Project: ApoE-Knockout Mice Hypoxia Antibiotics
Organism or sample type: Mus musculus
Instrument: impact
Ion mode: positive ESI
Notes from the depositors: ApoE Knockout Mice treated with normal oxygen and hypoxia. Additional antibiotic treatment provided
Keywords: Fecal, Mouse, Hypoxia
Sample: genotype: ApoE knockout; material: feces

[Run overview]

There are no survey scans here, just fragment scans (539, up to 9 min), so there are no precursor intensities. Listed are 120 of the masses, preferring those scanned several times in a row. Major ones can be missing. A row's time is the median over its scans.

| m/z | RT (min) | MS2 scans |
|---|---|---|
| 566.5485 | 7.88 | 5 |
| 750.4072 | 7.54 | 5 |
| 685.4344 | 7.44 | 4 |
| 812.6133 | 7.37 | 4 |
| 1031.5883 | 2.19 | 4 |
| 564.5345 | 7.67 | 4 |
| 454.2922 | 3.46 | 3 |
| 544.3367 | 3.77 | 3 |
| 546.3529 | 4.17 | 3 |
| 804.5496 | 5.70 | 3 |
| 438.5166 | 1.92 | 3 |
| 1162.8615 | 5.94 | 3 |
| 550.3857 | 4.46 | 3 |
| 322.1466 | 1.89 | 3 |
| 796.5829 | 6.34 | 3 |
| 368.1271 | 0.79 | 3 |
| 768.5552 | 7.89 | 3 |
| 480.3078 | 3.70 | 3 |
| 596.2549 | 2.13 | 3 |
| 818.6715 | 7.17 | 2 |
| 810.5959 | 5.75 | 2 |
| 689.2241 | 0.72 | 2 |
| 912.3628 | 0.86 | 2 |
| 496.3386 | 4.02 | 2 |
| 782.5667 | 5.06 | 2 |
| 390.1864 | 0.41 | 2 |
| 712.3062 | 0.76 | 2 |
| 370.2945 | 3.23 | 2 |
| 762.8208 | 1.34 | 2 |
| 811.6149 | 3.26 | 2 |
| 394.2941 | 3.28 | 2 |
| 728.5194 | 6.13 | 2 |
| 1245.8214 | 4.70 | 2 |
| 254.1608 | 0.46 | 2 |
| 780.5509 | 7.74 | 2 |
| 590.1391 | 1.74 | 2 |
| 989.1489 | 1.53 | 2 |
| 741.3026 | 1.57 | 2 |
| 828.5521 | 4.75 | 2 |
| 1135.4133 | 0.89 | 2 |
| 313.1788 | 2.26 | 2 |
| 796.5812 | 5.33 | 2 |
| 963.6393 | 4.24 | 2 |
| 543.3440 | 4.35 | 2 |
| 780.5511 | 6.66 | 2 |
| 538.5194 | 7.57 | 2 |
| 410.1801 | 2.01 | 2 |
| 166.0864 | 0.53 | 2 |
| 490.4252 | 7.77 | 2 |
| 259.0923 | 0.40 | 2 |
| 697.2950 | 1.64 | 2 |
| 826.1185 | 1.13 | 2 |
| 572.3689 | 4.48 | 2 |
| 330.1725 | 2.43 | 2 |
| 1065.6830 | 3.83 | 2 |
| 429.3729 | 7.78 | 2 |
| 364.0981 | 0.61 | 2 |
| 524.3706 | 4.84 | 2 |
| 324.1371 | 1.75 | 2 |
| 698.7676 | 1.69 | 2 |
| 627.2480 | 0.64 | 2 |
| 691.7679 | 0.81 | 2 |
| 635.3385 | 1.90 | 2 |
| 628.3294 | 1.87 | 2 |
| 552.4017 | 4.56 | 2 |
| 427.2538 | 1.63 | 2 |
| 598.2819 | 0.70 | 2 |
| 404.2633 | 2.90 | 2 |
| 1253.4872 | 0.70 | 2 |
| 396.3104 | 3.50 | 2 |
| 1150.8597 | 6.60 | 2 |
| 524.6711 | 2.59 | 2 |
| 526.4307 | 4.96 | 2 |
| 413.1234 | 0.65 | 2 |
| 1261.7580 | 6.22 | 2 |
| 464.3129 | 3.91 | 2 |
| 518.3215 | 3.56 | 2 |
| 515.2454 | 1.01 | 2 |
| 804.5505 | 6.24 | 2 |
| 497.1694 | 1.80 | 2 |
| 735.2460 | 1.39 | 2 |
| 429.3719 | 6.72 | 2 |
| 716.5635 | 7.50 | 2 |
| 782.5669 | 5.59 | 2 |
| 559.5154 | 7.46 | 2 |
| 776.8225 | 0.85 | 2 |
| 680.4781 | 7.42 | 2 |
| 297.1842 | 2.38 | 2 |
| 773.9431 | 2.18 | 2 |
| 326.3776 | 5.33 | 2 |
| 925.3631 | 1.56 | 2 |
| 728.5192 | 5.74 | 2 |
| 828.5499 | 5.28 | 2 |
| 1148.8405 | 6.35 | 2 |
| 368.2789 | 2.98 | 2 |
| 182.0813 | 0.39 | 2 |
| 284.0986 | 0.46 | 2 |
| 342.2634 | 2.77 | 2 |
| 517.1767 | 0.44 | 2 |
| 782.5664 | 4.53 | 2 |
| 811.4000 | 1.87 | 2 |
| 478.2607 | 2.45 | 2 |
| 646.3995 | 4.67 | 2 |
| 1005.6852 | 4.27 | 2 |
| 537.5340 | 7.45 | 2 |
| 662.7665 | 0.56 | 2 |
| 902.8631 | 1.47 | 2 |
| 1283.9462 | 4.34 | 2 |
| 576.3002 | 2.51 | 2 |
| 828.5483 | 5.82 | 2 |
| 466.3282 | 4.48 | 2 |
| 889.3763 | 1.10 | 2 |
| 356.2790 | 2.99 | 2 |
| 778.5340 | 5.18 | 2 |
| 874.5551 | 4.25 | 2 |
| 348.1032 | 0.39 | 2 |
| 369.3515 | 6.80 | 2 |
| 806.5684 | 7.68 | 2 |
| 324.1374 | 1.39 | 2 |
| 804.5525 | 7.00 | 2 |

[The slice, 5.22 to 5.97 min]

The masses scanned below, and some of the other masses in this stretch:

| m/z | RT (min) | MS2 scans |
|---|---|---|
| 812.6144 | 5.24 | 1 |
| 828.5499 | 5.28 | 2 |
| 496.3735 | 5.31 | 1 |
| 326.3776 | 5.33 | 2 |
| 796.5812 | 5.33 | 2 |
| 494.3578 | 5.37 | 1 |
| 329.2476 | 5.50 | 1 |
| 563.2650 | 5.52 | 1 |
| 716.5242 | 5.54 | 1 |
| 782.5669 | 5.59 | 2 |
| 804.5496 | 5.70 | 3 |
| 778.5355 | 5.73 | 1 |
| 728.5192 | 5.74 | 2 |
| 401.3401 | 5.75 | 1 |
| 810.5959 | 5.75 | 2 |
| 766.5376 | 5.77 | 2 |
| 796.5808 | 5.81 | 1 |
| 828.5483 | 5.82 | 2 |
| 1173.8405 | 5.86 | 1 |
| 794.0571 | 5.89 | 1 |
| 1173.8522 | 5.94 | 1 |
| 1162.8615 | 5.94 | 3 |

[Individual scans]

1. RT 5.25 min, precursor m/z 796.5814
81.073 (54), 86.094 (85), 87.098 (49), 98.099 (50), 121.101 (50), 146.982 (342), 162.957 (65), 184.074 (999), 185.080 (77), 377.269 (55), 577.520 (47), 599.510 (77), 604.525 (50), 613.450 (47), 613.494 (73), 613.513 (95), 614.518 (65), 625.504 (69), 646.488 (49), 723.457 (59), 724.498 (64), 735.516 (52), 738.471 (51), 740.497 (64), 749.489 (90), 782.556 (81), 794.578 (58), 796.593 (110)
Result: Ion formula probably C45H83NO8P+.
Peaks: 577.520 C37H69O4+; 377.269 C23H37O4+; 184.074 C5H15NO4P+; 121.101 C9H13+

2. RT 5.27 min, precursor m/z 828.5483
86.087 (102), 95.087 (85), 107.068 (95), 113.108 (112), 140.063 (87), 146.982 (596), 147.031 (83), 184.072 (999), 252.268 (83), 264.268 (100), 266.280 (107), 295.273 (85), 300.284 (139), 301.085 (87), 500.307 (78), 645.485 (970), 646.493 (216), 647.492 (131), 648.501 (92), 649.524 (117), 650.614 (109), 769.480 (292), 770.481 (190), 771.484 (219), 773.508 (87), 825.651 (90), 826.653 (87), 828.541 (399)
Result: Ion formula probably C46H80NNaO8P+.
Peaks: 828.541 precursor; 771.484 C42H71NNaO8P+•; 770.481 C43H72NaO8P+•; 769.480 C43H71NaO8P+ loss of C3H9N; 649.524 C38H75NaO4P+; 500.307 C24H48NNaO6P+; 264.268 C18H34N+; 252.268 C17H34N+; 146.982 C2H5NaO4P+

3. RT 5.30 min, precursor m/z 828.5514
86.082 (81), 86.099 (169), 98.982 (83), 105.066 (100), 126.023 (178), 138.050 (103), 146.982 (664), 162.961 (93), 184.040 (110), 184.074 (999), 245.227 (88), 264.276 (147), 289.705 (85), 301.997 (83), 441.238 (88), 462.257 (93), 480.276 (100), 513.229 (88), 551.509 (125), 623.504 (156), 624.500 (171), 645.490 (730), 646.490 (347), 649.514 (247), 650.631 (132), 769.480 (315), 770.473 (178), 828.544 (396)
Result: Ion formula probably C46H80NNaO8P+. Class: Glycerophospholipids.
Peaks: 828.544 precursor; 770.473 C42H70NNaO8P+ loss of C4H10; 769.480 C43H71NaO8P+ loss of C3H9N; 645.490 C43H65O4+; 624.500 C40H66NO4+; 480.276 C28H42NaO3P+•; 462.257 C20H42NNaO7P+; 245.227 C18H29+; 184.040 C11H6NO2+; 146.982 C2H5NaO4P+

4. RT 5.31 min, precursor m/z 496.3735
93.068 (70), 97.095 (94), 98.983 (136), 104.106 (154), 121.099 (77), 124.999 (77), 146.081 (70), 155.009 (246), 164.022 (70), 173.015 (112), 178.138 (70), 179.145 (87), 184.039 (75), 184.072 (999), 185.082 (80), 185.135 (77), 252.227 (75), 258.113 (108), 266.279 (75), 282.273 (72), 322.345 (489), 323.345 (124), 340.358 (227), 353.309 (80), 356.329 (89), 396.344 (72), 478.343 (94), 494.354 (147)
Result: Probably LPE O-20:0, C25H54NO6P, as [M+H]+.
Peaks: 396.344 C24H46NO3+; 340.358 C22H46NO+; 322.345 C22H44N+; 184.072 C5H15NO4P+; 155.009 C3H8O5P+; 146.081 C6H12NO3+; 124.999 C2H6O4P+; 104.106 C5H14NO+; 98.983 H4O4P+

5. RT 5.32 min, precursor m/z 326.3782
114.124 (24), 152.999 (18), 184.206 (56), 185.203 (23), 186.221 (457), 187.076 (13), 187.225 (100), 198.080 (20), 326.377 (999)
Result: [M]+ of C22H48N; a weak lead is Didecyl-dimethylammonium, CCCCCCCCCC[N+](C)(C)CCCCCCCCCC or something close to it. This scan alone may not settle the call.
Peaks: 326.377 precursor; 186.221 C12H28N+; 184.206 C12H26N+

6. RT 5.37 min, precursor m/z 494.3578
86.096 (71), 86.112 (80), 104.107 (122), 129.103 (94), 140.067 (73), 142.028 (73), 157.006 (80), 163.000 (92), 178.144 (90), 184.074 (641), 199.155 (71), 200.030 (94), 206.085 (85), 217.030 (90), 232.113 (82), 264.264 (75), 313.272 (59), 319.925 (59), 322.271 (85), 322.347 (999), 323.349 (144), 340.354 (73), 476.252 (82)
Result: C25H53NO6P+; most likely C25H52NO6P as [M+H]+. No structure assigned.
Peaks: 322.347 C22H44N+; 313.272 C19H37O3+; 200.030 C4H11NO6P+; 184.074 C5H15NO4P+; 178.144 C8H20NO3+; 157.006 C6H6O3P+; 104.107 C5H14NO+; 86.096 C5H12N+

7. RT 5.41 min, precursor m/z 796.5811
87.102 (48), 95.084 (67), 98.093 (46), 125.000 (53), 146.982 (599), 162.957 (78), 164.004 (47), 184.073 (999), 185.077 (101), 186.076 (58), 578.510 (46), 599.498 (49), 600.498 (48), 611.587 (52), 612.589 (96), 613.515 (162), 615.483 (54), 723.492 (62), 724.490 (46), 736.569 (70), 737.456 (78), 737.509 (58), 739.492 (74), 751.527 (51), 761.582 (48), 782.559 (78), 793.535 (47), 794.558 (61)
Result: Ion formula probably C45H83NO8P+.
Peaks: 751.527 C43H76O8P+ loss of C2H7N; 737.509 C42H74O8P+ loss of C3H9N; 724.490 C40H71NO8P+ loss of C5H12; 723.492 C41H72O8P+ loss of C4H11N; 613.515 C40H69O4+; 612.589 C38H78NO4+; 600.498 C38H66NO4+; 578.510 C36H68NO4+; 184.073 C5H15NO4P+; 125.000 C2H6O4P+; 95.084 C7H11+

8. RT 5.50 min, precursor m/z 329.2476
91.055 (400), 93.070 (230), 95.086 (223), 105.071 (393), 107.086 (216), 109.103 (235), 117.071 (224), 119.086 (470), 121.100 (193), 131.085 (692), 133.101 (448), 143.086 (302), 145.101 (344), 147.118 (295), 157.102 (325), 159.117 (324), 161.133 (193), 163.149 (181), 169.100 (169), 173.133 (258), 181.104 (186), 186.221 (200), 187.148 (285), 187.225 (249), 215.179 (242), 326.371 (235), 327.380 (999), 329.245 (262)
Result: A weak lead: FA 22:6, C22H32O2, [M+H]+.
Peaks: 329.245 precursor; 215.179 C16H23+; 187.148 C14H19+; 173.133 C13H17+; 169.100 C13H13+; 161.133 C12H17+; 159.117 C12H15+; 145.101 C11H13+; 133.101 C10H13+; 131.085 C10H11+; 121.100 C9H13+; 119.086 C9H11+; 107.086 C8H11+; 105.071 C8H9+; 95.086 C7H11+; 93.070 C7H9+; 91.055 C7H7+

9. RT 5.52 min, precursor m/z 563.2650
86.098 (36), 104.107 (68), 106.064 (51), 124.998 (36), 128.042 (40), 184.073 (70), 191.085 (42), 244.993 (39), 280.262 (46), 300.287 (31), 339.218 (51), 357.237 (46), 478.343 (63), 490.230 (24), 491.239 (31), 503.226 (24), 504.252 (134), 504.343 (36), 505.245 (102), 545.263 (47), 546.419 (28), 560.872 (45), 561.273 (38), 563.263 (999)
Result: Low-mass fragments fit 106.064 C7H8N+, 104.107 C5H14NO+. No formula scored well. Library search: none.

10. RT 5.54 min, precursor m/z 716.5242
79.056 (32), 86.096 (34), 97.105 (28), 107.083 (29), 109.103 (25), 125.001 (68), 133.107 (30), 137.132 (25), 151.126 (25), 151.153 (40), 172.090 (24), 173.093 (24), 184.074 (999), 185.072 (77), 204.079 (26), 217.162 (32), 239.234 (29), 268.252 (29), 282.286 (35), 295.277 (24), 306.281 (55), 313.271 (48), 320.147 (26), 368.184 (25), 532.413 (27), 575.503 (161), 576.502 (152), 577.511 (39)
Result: Composition C39H75NO8P+; not identified further.
Peaks: 575.503 C37H67O4+; 313.271 C19H37O3+

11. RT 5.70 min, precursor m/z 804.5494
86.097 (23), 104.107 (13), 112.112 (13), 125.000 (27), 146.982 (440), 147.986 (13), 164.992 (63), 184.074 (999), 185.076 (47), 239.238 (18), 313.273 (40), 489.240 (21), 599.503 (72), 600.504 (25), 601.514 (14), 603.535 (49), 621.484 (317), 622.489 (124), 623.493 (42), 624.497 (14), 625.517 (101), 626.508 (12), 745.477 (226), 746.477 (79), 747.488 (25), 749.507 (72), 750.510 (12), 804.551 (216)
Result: Composition C44H80NNaO8P+; not identified further.
Peaks: 804.551 precursor; 745.477 C41H71NaO8P+ loss of C3H9N; 313.273 C19H37O3+; 164.992 C2H7NaO5P+; 146.982 C2H5NaO4P+

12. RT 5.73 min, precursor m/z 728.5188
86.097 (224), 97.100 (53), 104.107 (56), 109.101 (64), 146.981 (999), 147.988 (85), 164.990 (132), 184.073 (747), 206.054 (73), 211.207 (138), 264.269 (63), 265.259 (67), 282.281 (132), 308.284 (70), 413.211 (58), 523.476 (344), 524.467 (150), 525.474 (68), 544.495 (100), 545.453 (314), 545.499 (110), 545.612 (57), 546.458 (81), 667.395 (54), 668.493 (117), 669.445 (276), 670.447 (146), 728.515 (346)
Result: C38H76NNaO8P+; most likely C38H76NO8P as [M+Na]+. No structure assigned.
Peaks: 728.515 precursor; 669.445 C35H67NaO8P+ loss of C3H9N; 668.493 C36H72NNaO6P+ loss of C2H4O2; 524.467 C32H62NO4+; 523.476 C36H61NO+•; 264.269 C18H34N+; 206.054 C5H14NNaO4P+; 146.981 C2H5NaO4P+; 109.101 C8H13+; 104.107 C5H14NO+; 97.100 C7H13+

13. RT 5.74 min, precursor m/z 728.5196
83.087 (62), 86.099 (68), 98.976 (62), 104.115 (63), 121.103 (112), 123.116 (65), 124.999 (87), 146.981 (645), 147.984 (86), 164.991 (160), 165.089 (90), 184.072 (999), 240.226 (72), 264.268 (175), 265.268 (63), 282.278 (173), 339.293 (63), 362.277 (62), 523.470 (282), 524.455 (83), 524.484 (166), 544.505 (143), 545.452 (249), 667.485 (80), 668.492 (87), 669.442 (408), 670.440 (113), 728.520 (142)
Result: C40H75NO8P+; most likely C40H74NO8P as [M+H]+. No structure assigned.
Peaks: 728.520 precursor; 670.440 C36H65NO8P+ loss of C4H10; 545.452 C35H61O4+; 544.505 C36H66NO2+; 524.484 C36H62NO+; 523.470 C33H63O4+; 282.278 C18H36NO+; 264.268 C18H34N+; 184.072 C5H15NO4P+; 165.089 C10H13O2+; 124.999 C2H6O4P+; 123.116 C9H15+

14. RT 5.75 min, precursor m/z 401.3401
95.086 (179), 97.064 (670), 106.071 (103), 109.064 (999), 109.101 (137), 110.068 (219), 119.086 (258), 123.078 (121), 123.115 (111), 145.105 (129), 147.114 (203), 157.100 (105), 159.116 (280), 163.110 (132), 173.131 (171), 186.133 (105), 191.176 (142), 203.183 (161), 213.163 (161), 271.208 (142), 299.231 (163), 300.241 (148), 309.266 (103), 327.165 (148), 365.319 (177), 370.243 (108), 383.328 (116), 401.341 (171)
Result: Composition C27H45O2+; not identified further.
Peaks: 401.341 precursor; 383.328 C27H43O+ loss of H2O; 365.319 C27H41+ loss of 2 H2O; 213.163 C16H21+; 173.131 C13H17+; 159.116 C12H15+; 157.100 C12H13+; 123.115 C9H15+; 109.101 C8H13+; 109.064 C7H9O+; 97.064 C6H9O+; 95.086 C7H11+
Candidates for C27H44O2 [M+H]+, with the chance of each: 0.23 7-alpha-hydroxy-4-cholesten-3-one, CC(C)CCCC(C)C1CCC2C3C(O)CC4=CC(=O)CCC4(C)C3CCC12C; 0.08 CC(C)CCCC(C)C1(O)CCC2C3CCC4=CC(=O)CCC4(C)C3CCC21C; 0.07 CC(C)CCC(O)C(C)C1CCC2C3CCC4=CC(=O)CCC4(C)C3CCC12C; 0.62 none of these

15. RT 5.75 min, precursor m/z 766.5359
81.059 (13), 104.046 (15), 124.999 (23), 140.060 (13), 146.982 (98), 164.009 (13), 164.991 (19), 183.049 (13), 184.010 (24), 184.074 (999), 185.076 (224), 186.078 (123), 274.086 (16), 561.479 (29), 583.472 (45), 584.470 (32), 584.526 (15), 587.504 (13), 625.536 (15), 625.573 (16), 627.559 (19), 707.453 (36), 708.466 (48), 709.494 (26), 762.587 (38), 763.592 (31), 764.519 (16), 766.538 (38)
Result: C43H77NO8P+; most likely C43H76NO8P as [M+H]+. No structure assigned.
Peaks: 766.538 precursor; 184.074 C5H15NO4P+

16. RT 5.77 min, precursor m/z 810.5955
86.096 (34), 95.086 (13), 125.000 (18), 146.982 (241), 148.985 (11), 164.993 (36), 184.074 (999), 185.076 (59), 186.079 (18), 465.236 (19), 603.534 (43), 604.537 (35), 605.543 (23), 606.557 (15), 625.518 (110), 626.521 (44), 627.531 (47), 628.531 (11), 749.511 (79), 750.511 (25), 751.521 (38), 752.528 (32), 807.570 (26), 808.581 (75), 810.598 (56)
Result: C46H85NO8P+; most likely C46H84NO8P as [M+H]+. No structure assigned.
Peaks: 810.598 precursor; 627.531 C41H71O4+; 603.534 C39H71O4+; 184.074 C5H15NO4P+

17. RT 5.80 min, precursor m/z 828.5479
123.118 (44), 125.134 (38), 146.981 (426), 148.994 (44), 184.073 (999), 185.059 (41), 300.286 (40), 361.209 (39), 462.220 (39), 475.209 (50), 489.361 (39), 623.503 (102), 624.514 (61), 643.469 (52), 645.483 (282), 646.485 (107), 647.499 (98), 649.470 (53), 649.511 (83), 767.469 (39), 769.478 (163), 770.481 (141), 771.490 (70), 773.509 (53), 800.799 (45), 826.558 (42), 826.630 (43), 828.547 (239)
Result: Ion formula probably C48H79NO8P+.
Peaks: 828.547 precursor; 773.509 C45H74O8P+ loss of C3H5N; 771.490 C45H72O8P+ loss of C3H7N; 770.481 C45H71O8P+•; 769.478 C45H70O8P+ loss of C3H9N; 185.059 C12H9O2+; 184.073 C5H15NO4P+

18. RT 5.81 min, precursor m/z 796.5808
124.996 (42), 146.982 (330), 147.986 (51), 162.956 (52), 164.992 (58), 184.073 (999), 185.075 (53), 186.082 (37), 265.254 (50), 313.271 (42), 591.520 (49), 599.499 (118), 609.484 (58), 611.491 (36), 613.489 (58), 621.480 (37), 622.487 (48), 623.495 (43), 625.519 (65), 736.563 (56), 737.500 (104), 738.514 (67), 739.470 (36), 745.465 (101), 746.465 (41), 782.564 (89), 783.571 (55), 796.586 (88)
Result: C45H83NO8P+; most likely C45H82NO8P as [M+H]+. No structure assigned.
Peaks: 796.586 precursor; 782.564 C44H81NO8P+ loss of CH2; 736.563 C43H79NO6P+ loss of C2H4O2; 623.495 C34H72O7P+; 609.484 C33H70O7P+; 599.499 C39H67O4+; 313.271 C19H37O3+; 184.073 C5H15NO4P+

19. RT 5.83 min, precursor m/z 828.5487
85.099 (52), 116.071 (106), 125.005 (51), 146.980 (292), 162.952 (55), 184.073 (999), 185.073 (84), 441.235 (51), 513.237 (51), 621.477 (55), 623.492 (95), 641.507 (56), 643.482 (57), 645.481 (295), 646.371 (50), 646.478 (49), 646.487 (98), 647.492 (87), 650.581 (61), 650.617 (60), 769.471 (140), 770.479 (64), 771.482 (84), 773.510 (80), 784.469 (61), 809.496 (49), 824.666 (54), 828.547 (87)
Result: Ion formula probably C48H79NO8P+.
Peaks: 828.547 precursor; 773.510 C45H74O8P+ loss of C3H5N; 770.479 C44H69NO8P+ loss of C4H10; 513.237 C29H38O6P+; 184.073 C5H15NO4P+; 116.071 C5H10NO2+

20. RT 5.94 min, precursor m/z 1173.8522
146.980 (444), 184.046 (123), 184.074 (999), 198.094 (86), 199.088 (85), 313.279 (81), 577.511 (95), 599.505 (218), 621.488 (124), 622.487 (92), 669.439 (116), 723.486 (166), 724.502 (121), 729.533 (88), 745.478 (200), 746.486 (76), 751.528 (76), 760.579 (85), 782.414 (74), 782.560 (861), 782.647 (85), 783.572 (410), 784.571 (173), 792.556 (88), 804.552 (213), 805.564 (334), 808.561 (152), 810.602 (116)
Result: No formula scored well. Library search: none.

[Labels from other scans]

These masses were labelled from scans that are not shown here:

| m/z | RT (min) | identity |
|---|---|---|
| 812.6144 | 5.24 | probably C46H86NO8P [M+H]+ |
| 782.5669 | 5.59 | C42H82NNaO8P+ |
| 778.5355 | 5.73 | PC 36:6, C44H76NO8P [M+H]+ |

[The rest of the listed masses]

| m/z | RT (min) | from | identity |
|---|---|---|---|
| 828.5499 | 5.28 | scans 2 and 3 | tentatively C46H80NNaO8P+ |
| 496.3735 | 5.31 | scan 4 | likely LPE O-20:0, C25H54NO6P [M+H]+ |
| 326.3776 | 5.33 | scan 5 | tentatively Didecyl-dimethylammonium or an isomer, C22H48N [M]+, usually a lab contaminant |
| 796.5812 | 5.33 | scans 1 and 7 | tentatively C45H83NO8P+ |
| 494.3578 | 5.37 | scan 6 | probably C25H52NO6P [M+H]+ |
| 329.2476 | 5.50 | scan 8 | tentatively FA 22:6, C22H32O2 [M+H]+ |
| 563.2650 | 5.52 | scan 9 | unknown |
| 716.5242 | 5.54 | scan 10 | C39H75NO8P+ |
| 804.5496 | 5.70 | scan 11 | C44H80NNaO8P+ |
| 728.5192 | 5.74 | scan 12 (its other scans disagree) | probably C38H76NO8P [M+Na]+ |
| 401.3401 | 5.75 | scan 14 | C27H45O2+ |
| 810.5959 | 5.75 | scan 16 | probably C46H84NO8P [M+H]+ |
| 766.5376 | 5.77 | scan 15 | probably C43H76NO8P [M+H]+ |
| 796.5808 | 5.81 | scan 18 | probably C45H82NO8P [M+H]+ |
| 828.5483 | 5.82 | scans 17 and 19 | tentatively C48H79NO8P+ |
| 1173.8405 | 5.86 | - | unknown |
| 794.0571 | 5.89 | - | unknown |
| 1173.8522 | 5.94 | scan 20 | unknown |
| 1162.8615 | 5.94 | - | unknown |